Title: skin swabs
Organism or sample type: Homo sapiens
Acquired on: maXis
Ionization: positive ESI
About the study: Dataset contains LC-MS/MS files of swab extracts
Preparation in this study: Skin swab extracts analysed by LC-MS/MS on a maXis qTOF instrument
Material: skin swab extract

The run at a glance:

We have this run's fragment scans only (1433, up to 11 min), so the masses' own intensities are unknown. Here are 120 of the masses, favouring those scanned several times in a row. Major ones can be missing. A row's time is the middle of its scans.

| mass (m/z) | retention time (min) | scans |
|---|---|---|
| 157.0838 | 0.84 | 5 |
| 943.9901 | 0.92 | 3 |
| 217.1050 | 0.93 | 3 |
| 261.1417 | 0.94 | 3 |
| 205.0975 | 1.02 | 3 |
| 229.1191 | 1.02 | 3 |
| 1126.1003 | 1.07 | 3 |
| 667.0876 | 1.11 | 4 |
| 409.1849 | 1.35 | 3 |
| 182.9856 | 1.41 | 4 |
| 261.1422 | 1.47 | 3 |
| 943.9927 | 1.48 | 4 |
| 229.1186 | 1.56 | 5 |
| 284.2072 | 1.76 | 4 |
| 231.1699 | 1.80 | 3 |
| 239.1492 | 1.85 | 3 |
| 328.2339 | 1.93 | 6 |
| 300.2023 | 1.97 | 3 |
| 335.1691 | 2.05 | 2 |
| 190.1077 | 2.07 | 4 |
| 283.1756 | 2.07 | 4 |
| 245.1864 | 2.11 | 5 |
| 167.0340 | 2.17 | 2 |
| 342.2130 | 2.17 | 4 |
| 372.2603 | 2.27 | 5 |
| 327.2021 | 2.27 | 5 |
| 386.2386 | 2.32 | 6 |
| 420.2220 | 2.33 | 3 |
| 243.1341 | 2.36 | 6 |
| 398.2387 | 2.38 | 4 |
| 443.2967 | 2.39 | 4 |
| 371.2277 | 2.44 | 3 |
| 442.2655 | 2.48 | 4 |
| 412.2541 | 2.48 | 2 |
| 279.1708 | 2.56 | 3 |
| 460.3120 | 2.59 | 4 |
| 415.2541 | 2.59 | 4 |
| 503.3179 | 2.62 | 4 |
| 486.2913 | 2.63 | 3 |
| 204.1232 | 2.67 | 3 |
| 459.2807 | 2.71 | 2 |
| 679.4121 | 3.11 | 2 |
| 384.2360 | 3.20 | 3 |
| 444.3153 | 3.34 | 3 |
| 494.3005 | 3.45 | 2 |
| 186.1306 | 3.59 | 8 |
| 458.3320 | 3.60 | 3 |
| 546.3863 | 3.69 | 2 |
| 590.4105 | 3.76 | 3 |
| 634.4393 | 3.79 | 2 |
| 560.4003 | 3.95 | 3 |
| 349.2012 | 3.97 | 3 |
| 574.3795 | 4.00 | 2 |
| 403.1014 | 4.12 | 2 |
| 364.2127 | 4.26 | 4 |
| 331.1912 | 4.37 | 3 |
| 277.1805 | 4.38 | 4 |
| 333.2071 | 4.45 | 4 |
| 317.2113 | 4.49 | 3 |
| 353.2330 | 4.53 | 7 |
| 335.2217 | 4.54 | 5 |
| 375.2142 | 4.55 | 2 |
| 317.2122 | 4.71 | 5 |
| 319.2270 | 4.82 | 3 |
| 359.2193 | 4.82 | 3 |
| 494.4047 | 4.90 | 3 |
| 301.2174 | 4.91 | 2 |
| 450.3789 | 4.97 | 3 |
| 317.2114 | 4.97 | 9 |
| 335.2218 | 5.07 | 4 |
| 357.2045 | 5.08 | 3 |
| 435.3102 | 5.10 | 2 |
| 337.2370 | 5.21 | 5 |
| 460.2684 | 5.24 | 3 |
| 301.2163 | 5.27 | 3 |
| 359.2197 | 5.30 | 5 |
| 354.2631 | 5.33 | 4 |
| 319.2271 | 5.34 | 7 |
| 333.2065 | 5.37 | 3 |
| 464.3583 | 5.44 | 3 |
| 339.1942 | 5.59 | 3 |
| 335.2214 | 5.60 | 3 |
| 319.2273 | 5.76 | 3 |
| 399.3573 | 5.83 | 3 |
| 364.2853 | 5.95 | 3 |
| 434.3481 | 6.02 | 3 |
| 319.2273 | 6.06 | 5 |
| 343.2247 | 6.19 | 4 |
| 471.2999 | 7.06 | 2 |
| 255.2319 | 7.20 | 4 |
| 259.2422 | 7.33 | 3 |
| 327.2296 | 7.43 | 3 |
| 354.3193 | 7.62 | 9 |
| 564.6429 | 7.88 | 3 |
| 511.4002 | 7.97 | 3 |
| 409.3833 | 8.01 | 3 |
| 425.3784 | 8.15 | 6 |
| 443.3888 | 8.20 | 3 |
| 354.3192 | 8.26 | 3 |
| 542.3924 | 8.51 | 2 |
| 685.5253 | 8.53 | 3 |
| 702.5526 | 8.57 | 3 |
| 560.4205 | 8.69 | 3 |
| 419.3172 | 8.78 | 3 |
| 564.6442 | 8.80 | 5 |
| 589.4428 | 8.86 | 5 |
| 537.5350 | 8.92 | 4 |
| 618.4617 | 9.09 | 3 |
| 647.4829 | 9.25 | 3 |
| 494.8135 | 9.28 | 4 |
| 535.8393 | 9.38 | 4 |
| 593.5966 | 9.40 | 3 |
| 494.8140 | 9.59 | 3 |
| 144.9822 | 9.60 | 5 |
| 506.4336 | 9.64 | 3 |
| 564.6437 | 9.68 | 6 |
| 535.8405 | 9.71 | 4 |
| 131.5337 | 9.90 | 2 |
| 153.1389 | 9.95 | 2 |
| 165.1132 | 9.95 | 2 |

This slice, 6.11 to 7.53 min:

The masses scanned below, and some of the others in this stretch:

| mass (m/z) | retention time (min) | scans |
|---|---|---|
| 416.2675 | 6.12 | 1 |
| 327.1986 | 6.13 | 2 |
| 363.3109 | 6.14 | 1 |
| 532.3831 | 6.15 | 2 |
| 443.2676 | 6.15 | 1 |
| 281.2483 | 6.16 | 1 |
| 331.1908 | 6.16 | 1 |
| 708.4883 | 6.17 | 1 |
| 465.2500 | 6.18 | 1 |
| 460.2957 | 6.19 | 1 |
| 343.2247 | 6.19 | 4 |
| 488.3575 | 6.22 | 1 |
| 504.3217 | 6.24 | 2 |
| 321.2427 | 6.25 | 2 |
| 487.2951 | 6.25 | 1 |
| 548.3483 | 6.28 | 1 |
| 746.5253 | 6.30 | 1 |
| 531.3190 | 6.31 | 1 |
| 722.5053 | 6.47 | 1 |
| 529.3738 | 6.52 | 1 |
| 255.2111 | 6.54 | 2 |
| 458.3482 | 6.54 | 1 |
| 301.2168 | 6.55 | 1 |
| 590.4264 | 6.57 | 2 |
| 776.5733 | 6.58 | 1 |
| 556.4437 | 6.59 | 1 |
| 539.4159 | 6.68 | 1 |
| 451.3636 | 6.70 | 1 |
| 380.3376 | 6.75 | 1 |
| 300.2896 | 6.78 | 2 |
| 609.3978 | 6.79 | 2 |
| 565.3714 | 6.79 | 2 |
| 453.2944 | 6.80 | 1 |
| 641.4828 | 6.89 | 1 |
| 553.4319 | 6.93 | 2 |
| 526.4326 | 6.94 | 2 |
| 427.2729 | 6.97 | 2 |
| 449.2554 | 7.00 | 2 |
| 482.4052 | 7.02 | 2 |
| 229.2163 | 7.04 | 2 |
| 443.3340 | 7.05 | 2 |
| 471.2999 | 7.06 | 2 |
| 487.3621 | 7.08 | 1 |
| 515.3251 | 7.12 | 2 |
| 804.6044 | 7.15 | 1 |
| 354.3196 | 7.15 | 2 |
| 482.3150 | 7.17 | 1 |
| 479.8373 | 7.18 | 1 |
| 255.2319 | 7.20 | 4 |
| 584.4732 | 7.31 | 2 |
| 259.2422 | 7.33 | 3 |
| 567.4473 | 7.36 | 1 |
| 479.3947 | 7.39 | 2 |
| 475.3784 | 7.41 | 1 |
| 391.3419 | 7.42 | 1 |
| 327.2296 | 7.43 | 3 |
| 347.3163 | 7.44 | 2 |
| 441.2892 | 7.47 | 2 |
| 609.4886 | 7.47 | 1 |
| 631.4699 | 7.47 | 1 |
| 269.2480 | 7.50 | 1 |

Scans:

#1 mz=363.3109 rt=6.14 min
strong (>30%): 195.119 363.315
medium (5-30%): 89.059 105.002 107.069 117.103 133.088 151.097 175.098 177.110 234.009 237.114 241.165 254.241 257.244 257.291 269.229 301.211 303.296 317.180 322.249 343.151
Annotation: Small ions: 117.103 C5H13N2O+, 107.069 C4H11O3+, 89.059 C4H9O2+. No confident formula. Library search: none.

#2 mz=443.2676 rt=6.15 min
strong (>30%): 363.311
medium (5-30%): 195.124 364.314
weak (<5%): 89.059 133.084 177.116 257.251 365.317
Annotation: Likely CCCCCCCCCCCCOCCOCCOCCOCCOS(=O)(=O)O or a close isomer (C20H42O8S, [M+H]+). Confidence 0.75. Likely class: Organic sulfuric acids and derivatives.
Peak assignments: 195.124: C8H19O5+; 363.311: C20H43O5+ loss of SO3

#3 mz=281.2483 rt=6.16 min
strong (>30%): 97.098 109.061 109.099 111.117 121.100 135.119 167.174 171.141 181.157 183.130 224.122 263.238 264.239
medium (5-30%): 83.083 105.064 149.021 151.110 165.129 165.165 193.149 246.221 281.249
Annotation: Tentative composition C18H33O2+. Some main peaks are unassigned, so the spectrum may be mixed.

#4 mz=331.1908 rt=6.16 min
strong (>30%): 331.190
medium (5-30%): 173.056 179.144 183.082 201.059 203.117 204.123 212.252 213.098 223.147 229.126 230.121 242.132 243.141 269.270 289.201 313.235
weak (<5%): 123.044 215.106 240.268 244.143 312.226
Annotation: The ion is C20H27O4+. A better scan would help confirm this.

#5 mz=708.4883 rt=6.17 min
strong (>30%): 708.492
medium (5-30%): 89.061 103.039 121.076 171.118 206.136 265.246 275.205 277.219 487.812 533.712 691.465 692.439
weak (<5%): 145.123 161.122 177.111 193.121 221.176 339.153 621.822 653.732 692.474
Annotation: Tentative composition C36H70NO12+. The call may need more than this one scan. Confidence 0.57.
Peak assignments: 89.061: C4H9O2+; 103.039: C4H7O3+; 145.123: C8H17O2+; 171.118: C13H15+; 177.111: C8H17O4+; 193.121: C12H17O2+; 206.136: C9H20NO4+; 221.176: C11H25O4+; 277.219: C18H29O2+; 691.465: C36H67O12+ loss of NH3; 708.492: precursor

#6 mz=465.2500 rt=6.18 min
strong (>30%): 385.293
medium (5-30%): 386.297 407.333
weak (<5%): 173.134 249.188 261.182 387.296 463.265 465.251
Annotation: Comes out with scan 2, and the two masses fit one molecule, C20H42O8S, as [M+H]+ there and [M+Na]+ here. [M+Na]+ of C20H42O8S; a weak lead is CCCCCCCCCCCCOCCOCCOCCOCCOS(=O)(=O)O or something close to it. Confidence 0.61.
Peak assignments: 385.293: C20H42NaO5+ loss of SO3; 465.251: precursor

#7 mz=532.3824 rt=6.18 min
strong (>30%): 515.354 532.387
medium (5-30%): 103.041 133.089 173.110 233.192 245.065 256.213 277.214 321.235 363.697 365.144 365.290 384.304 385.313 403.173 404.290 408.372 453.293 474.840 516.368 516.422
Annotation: Neutral losses: NH3 to 515.354. No confident formula. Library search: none.

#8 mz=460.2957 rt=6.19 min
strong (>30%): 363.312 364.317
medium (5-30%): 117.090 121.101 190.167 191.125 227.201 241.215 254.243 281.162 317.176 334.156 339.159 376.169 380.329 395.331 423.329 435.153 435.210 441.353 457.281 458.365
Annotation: Elutes with scan 2, and the two masses fit one molecule, C20H42O8S, as [M+H]+ there and [M+NH4]+ here. [M+NH4]+ of C20H42O8S; a weak lead is CCCCCCCCCCCCOCCOCCOCCOCCOS(=O)(=O)O or something close to it. A better scan would help confirm this. Confidence 0.58.
Peak assignments: 117.090: C6H13O2+; 121.101: C9H13+; 227.201: C14H27O2+; 241.215: C15H29O2+; 281.162: C12H25O7+; 363.312: C20H43O5+ loss of H3NO3S

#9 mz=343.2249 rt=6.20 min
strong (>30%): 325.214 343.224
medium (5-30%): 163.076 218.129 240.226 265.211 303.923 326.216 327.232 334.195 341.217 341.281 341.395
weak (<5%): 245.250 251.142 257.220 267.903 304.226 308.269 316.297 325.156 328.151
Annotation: Ion C20H32NaO3+, likely [M+Na]+ of C20H32O3; structure open. A better scan would help confirm this. Confidence 0.75.
Peak assignments: 163.076: C10H11O2+; 325.214: C20H30NaO2+ loss of H2O; 343.224: precursor

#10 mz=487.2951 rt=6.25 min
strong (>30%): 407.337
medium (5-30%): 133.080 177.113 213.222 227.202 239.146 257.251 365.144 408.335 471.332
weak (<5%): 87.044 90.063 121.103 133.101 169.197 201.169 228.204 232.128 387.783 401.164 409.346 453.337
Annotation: Likely C12-alkyl-5-ethoxy-sulfate, CCCCCCCCCCCCOCCOCCOCCOCCOCCOS(=O)(=O)O or a close isomer (C22H46O9S, [M+H]+). Confidence 0.71.
Peak assignments: 177.113: C8H17O4+; 213.222: C14H29O+; 227.202: C14H27O2+; 407.337: C22H47O6+ loss of SO3

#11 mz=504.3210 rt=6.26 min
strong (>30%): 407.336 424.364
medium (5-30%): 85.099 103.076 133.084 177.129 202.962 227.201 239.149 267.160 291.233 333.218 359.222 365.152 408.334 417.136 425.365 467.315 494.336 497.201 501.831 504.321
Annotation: Appears at about the same time as scan 10, and the two masses fit one molecule, C22H46O9S, as [M+H]+ there and [M+NH4]+ here. [M+NH4]+ of C22H46O9S; a weak lead is C12-alkyl-5-ethoxy-sulfate, CCCCCCCCCCCCOCCOCCOCCOCCOCCOS(=O)(=O)O or something close to it. A better scan would help confirm this. Confidence 0.57.
Peak assignments: 103.076: C5H11O2+; 133.084: C6H13O3+; 177.129: C9H21OS+; 227.201: C14H27O2+; 239.149: C10H23O6+; 359.222: C19H35O4S+; 407.336: C22H47O6+ loss of H3NO3S; 408.334: C21H46NO6+ loss of CH4O3S; 504.321: precursor

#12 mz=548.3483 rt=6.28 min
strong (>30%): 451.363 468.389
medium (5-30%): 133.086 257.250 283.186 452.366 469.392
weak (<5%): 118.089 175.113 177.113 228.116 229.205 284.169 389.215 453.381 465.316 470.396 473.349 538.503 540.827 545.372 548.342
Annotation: Tentative composition C24H54NO10S+.

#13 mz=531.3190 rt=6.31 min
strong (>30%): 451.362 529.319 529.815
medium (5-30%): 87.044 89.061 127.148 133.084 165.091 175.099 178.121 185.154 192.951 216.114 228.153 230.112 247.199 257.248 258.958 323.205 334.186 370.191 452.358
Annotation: [M+H]+ of C24H50O10S; a weak lead is CCCCCCCCCCCCOCCOCCOCCOCCOCCOCCOS(=O)(=O)O or something close to it. Confidence 0.51. Likely class: Organic sulfuric acids and derivatives. A better scan would help confirm this.
Peak assignments: 87.044: C4H7O2+; 89.061: C4H9O2+; 127.148: C9H19+; 133.084: C6H13O3+; 165.091: C10H13O2+; 185.154: C11H21O2+; 257.248: C16H33O2+; 323.205: C15H31O7+; 451.362: C24H51O7+ loss of SO3

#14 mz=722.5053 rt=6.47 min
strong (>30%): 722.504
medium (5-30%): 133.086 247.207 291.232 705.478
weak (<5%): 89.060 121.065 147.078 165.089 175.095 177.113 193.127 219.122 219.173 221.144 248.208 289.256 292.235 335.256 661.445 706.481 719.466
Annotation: The ion is C37H72NO12+. Confidence 0.97.
Peak assignments: 89.060: C4H9O2+; 121.065: C8H9O+; 133.086: C6H13O3+; 147.078: C10H11O+; 175.095: C8H15O4+; 177.113: C8H17O4+; 219.122: C10H19O5+; 219.173: C15H23O+; 247.207: C17H27O+; 291.232: C19H31O2+; 335.256: C21H35O3+; 661.445: C35H65O11+ loss of C2H7NO; 705.478: C37H69O12+ loss of NH3; 706.481: C36H68NO12+ loss of CH4; 722.504: precursor

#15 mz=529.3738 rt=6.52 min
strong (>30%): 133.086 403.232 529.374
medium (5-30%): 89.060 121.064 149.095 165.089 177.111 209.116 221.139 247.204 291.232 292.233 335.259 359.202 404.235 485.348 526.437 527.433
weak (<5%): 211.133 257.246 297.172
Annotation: Ion C29H53O8+, likely [M+H]+ of C29H52O8; structure open. Confidence 0.90.
Structure candidates for C29H52O8 [M+H]+, most likely first: 9% CCCCCCC(C)(C)c1ccc(OCCOCCOCCOCCOCCOCCOCCO)cc1; 8% CCCCCCCCCc1ccc(OCCOCCOCCOCCOCCOCCOCCO)cc1; 83% not listed
Peak assignments: 121.064: C8H9O+; 149.095: C10H13O+; 165.089: C10H13O2+; 209.116: C12H17O3+; 211.133: C12H19O3+; 247.204: C17H27O+; 257.246: C16H33O2+; 291.232: C19H31O2+; 297.172: C16H25O5+; 335.259: C21H35O3+; 359.202: C18H31O7+; 403.232: C20H35O8+; 485.348: C27H49O7+ loss of C2H4O; 529.374: precursor

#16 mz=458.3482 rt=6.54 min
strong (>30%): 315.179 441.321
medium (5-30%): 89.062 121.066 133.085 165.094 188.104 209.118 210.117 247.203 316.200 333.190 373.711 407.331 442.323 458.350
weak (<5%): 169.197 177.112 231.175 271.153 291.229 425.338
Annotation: Ion C25H48NO6+, likely [M+NH4]+ of C25H44O6; structure open. Confidence 0.94.
Structure candidates for C25H44O6 [M+NH4]+, most likely first: 50% CCCCCCC(C)(C)c1ccc(OCCOCCOCCOCCOCCO)cc1; 6% CCCCCCCCCc1ccc(OCCOCCOCCOCCOCCO)cc1; 4% CCC(C)CCC(CC)c1ccc(OCCOCCOCCOCCOCCO)cc1; 4% CCCCCC(C)(CC)c1ccc(OCCOCCOCCOCCOCCO)cc1; 36% not listed
Peak assignments: 121.066: C8H9O+; 169.197: C12H25+; 209.118: C12H17O3+; 231.175: C16H23O+; 247.203: C17H27O+; 271.153: C14H23O5+; 315.179: C16H27O6+; 441.321: C25H45O6+ loss of NH3; 458.350: precursor

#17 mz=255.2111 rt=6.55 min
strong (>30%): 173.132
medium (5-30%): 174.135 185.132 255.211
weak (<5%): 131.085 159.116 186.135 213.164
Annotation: The ion is C19H27+. Possibly formed in the source. Confidence 1.00.
Peak assignments: 131.085: C10H11+; 159.116: C12H15+ loss of C7H12; 173.132: C13H17+ loss of C6H10; 185.132: C14H17+ loss of C5H10; 255.211: precursor

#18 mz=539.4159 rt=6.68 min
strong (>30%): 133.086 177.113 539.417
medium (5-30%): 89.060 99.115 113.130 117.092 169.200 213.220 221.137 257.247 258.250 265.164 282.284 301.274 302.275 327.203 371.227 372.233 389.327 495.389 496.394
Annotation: Ion C28H59O9+, likely [M+H]+ of C28H58O9; structure open. Confidence 0.95.
Structure candidates for C28H58O9 [M+H]+, most likely first: 50% Octaethylene glycol monododecyl ether, CCCCCCCCCCCCOCCOCCOCCOCCOCCOCCOCCOCCO; 50% not listed
Peak assignments: 89.060: C4H9O2+; 117.092: C6H13O2+; 133.086: C6H13O3+; 177.113: C8H17O4+; 213.220: C14H29O+; 221.137: C10H21O5+; 257.247: C16H33O2+; 265.164: C12H25O6+; 301.274: C18H37O3+; 327.203: C14H31O8+; 371.227: C16H35O9+; 389.327: C22H45O5+; 495.389: C26H55O8+ loss of C2H4O; 539.417: precursor

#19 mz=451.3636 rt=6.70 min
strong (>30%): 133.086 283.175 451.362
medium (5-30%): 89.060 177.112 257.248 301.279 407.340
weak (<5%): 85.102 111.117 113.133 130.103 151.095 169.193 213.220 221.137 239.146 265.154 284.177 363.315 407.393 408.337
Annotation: Ion C24H51O7+, likely [M+H]+ of C24H50O7; structure open. Confidence 0.96. Likely class: Organooxygen compounds.
Structure candidates for C24H50O7 [M+H]+, most likely first: 46% Hexaethylene glycol monododecyl ether, CCCCCCCCCCCCOCCOCCOCCOCCOCCOCCO; 54% not listed
Peak assignments: 85.102: C6H13+; 111.117: C8H15+; 113.133: C8H17+; 151.095: C6H15O4+; 169.193: C12H25+; 213.220: C14H29O+; 239.146: C10H23O6+; 257.248: C16H33O2+; 283.175: C12H27O7+; 407.340: C22H47O6+ loss of C2H4O; 451.362: precursor

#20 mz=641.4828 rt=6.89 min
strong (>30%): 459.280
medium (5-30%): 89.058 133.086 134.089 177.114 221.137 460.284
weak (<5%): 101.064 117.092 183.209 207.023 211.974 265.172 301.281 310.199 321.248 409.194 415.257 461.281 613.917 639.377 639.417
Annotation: Ion C33H69O11+, likely [M+H]+ of C33H68O11; structure open. Confidence 0.90.
Structure candidates for C33H68O11 [M+H]+, most likely first: 23% CCCCCCCCCCCC(C)OCCOCCOCCOCCOCCOCCOCCOCCOCCOCCO; 4% C13-Alcohol-10-ethoxylate, CCCCCCCCCCCCCOCCOCCOCCOCCOCCOCCOCCOCCOCCOCCO; 73% not listed
Peak assignments: 89.058: C4H9O2+; 133.086: C6H13O3+; 177.114: C8H17O4+; 221.137: C10H21O5+; 459.280: C20H43O11+

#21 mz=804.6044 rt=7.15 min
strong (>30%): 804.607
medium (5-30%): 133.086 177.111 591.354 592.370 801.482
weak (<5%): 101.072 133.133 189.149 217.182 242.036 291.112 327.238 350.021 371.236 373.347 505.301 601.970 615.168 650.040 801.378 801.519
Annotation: Small ions: 133.133 C6H17N2O+, 101.072 C4H9N2O+. No confident formula. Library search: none.

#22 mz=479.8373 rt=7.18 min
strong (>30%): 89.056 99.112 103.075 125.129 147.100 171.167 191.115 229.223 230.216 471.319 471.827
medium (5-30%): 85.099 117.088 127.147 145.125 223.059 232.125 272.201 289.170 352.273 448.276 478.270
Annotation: Small ions: 127.147 C9H19+, 85.099 C6H13+. No confident formula. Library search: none.

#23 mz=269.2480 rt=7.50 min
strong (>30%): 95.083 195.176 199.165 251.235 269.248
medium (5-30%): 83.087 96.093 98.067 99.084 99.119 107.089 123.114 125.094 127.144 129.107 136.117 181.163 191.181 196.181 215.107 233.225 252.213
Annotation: A weak lead: FA 17:1, C17H32O2, [M+H]+. Some main peaks are unassigned, so the spectrum may be mixed.

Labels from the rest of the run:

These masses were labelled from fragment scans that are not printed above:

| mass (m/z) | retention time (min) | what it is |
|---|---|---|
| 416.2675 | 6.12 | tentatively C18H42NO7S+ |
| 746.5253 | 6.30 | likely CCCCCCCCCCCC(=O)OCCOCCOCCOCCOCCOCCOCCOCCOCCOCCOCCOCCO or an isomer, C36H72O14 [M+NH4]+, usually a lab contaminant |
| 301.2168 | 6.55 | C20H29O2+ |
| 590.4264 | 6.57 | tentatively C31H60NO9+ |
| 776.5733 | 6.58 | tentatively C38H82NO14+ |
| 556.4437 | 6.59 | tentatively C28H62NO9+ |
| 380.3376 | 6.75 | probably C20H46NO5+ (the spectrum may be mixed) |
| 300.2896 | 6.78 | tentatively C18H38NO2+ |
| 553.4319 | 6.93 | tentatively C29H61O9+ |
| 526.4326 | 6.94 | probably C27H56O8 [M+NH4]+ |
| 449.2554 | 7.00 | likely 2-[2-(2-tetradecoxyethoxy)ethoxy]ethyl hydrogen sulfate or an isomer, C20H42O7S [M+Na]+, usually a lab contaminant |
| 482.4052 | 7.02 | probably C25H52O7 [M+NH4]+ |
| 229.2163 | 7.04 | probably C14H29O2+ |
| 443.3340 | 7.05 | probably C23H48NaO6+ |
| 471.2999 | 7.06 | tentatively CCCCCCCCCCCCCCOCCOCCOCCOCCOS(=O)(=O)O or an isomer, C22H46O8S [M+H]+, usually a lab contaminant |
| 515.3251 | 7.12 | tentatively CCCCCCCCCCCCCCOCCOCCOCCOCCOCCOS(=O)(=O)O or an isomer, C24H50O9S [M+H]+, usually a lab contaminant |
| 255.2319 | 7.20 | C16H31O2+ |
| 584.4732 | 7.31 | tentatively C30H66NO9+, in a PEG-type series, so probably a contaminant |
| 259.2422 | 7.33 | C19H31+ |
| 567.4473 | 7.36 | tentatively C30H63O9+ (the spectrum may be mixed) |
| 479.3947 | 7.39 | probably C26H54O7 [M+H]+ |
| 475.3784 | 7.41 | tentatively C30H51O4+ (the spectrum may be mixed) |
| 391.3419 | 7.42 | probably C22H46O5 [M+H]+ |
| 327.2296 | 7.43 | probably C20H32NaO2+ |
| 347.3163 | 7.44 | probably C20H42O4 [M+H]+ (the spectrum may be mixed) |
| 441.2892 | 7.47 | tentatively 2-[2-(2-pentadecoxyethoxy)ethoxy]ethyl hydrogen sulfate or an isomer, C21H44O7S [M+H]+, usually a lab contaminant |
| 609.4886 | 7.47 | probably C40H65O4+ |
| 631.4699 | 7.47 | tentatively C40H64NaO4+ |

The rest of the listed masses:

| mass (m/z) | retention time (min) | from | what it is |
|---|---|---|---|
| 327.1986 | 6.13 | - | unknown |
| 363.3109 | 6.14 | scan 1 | unknown |
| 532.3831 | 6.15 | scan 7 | unknown |
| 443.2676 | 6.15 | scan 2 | likely CCCCCCCCCCCCOCCOCCOCCOCCOS(=O)(=O)O or an isomer, C20H42O8S [M+H]+, usually a lab contaminant |
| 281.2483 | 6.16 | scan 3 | tentatively C18H33O2+ (the spectrum may be mixed) |
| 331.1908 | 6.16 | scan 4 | probably C20H27O4+ |
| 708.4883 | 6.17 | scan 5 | tentatively C36H70NO12+ |
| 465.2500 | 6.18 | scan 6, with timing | probably [M+Na]+ of the molecule that gives 443.2676 (likely CCCCCCCCCCCCOCCOCCOCCOCCOS(=O)(=O)O or an isomer), usually a lab contaminant |
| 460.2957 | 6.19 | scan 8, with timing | probably [M+NH4]+ of the molecule that gives 443.2676 (likely CCCCCCCCCCCCOCCOCCOCCOCCOS(=O)(=O)O or an isomer), usually a lab contaminant |
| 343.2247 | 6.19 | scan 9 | probably C20H32O3 [M+Na]+ |
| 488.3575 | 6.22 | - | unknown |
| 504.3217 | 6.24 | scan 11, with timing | probably [M+NH4]+ of the molecule that gives 487.2951 (likely C12-alkyl-5-ethoxy-sulfate or an isomer), usually a lab contaminant |
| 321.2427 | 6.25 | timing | probably [M+H]+ of the molecule that gives 343.2247 (C20H32O3) |
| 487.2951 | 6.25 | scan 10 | likely C12-alkyl-5-ethoxy-sulfate or an isomer, C22H46O9S [M+H]+, usually a lab contaminant |
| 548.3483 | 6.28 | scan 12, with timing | probably [M+NH4]+ of the molecule that gives 531.3190 (tentatively CCCCCCCCCCCCOCCOCCOCCOCCOCCOCCOS(=O)(=O)O or an isomer), usually a lab contaminant |
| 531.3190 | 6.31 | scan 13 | tentatively CCCCCCCCCCCCOCCOCCOCCOCCOCCOCCOS(=O)(=O)O or an isomer, C24H50O10S [M+H]+, usually a lab contaminant |
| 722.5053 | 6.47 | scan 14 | C37H72NO12+ |
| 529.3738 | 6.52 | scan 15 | probably C29H52O8 [M+H]+ |
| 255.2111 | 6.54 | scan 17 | C19H27+ |
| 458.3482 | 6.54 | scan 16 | probably C25H44O6 [M+NH4]+ |
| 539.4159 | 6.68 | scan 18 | probably C28H58O9 [M+H]+ |
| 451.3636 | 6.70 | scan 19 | probably C24H50O7 [M+H]+ |
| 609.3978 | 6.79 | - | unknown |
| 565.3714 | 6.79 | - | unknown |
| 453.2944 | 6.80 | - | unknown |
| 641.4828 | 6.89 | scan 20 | probably C33H68O11 [M+H]+ |
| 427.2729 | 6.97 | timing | probably [M+H]+ of the molecule that gives 449.2554 (C20H42O7S), usually a lab contaminant |
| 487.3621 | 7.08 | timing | probably [M+Na]+ of the molecule that gives 482.4052 (C25H52O7) |
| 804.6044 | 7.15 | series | probably a PEG-type polymer or detergent, in a series 44.026 Da apart in neutral mass |
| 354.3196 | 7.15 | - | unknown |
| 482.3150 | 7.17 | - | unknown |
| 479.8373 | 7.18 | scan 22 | unknown |
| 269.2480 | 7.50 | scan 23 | tentatively FA 17:1, C17H32O2 [M+H]+ (the spectrum may be mixed) |

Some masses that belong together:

- At 6.15 min, 3 masses probably come from one molecule, likely CCCCCCCCCCCCOCCOCCOCCOCCOS(=O)(=O)O or an isomer (C20H42O8S), usually a lab contaminant: 443.2676 [M+H]+, 465.2500 [M+Na]+ and 460.2957 [M+NH4]+.
- At 6.19 min, 2 masses probably come from one molecule, C20H32O3: 343.2247 [M+Na]+ and 321.2427 [M+H]+.
- At 6.25 min, 2 masses probably come from one molecule, likely C12-alkyl-5-ethoxy-sulfate or an isomer (C22H46O9S), usually a lab contaminant: 487.2951 [M+H]+ and 504.3217 [M+NH4]+.
- At 6.31 min, 2 masses probably come from one molecule, tentatively CCCCCCCCCCCCOCCOCCOCCOCCOCCOCCOS(=O)(=O)O or an isomer (C24H50O10S), usually a lab contaminant: 531.3190 [M+H]+ and 548.3483 [M+NH4]+.
- At 7.00 min, 2 masses probably come from one molecule, likely 2-[2-(2-tetradecoxyethoxy)ethoxy]ethyl hydrogen sulfate or an isomer (C20H42O7S), usually a lab contaminant: 449.2554 [M+Na]+ and 427.2729 [M+H]+.
- At 7.02 min, 2 masses probably come from one molecule, C25H52O7: 482.4052 [M+NH4]+ and 487.3621 [M+Na]+.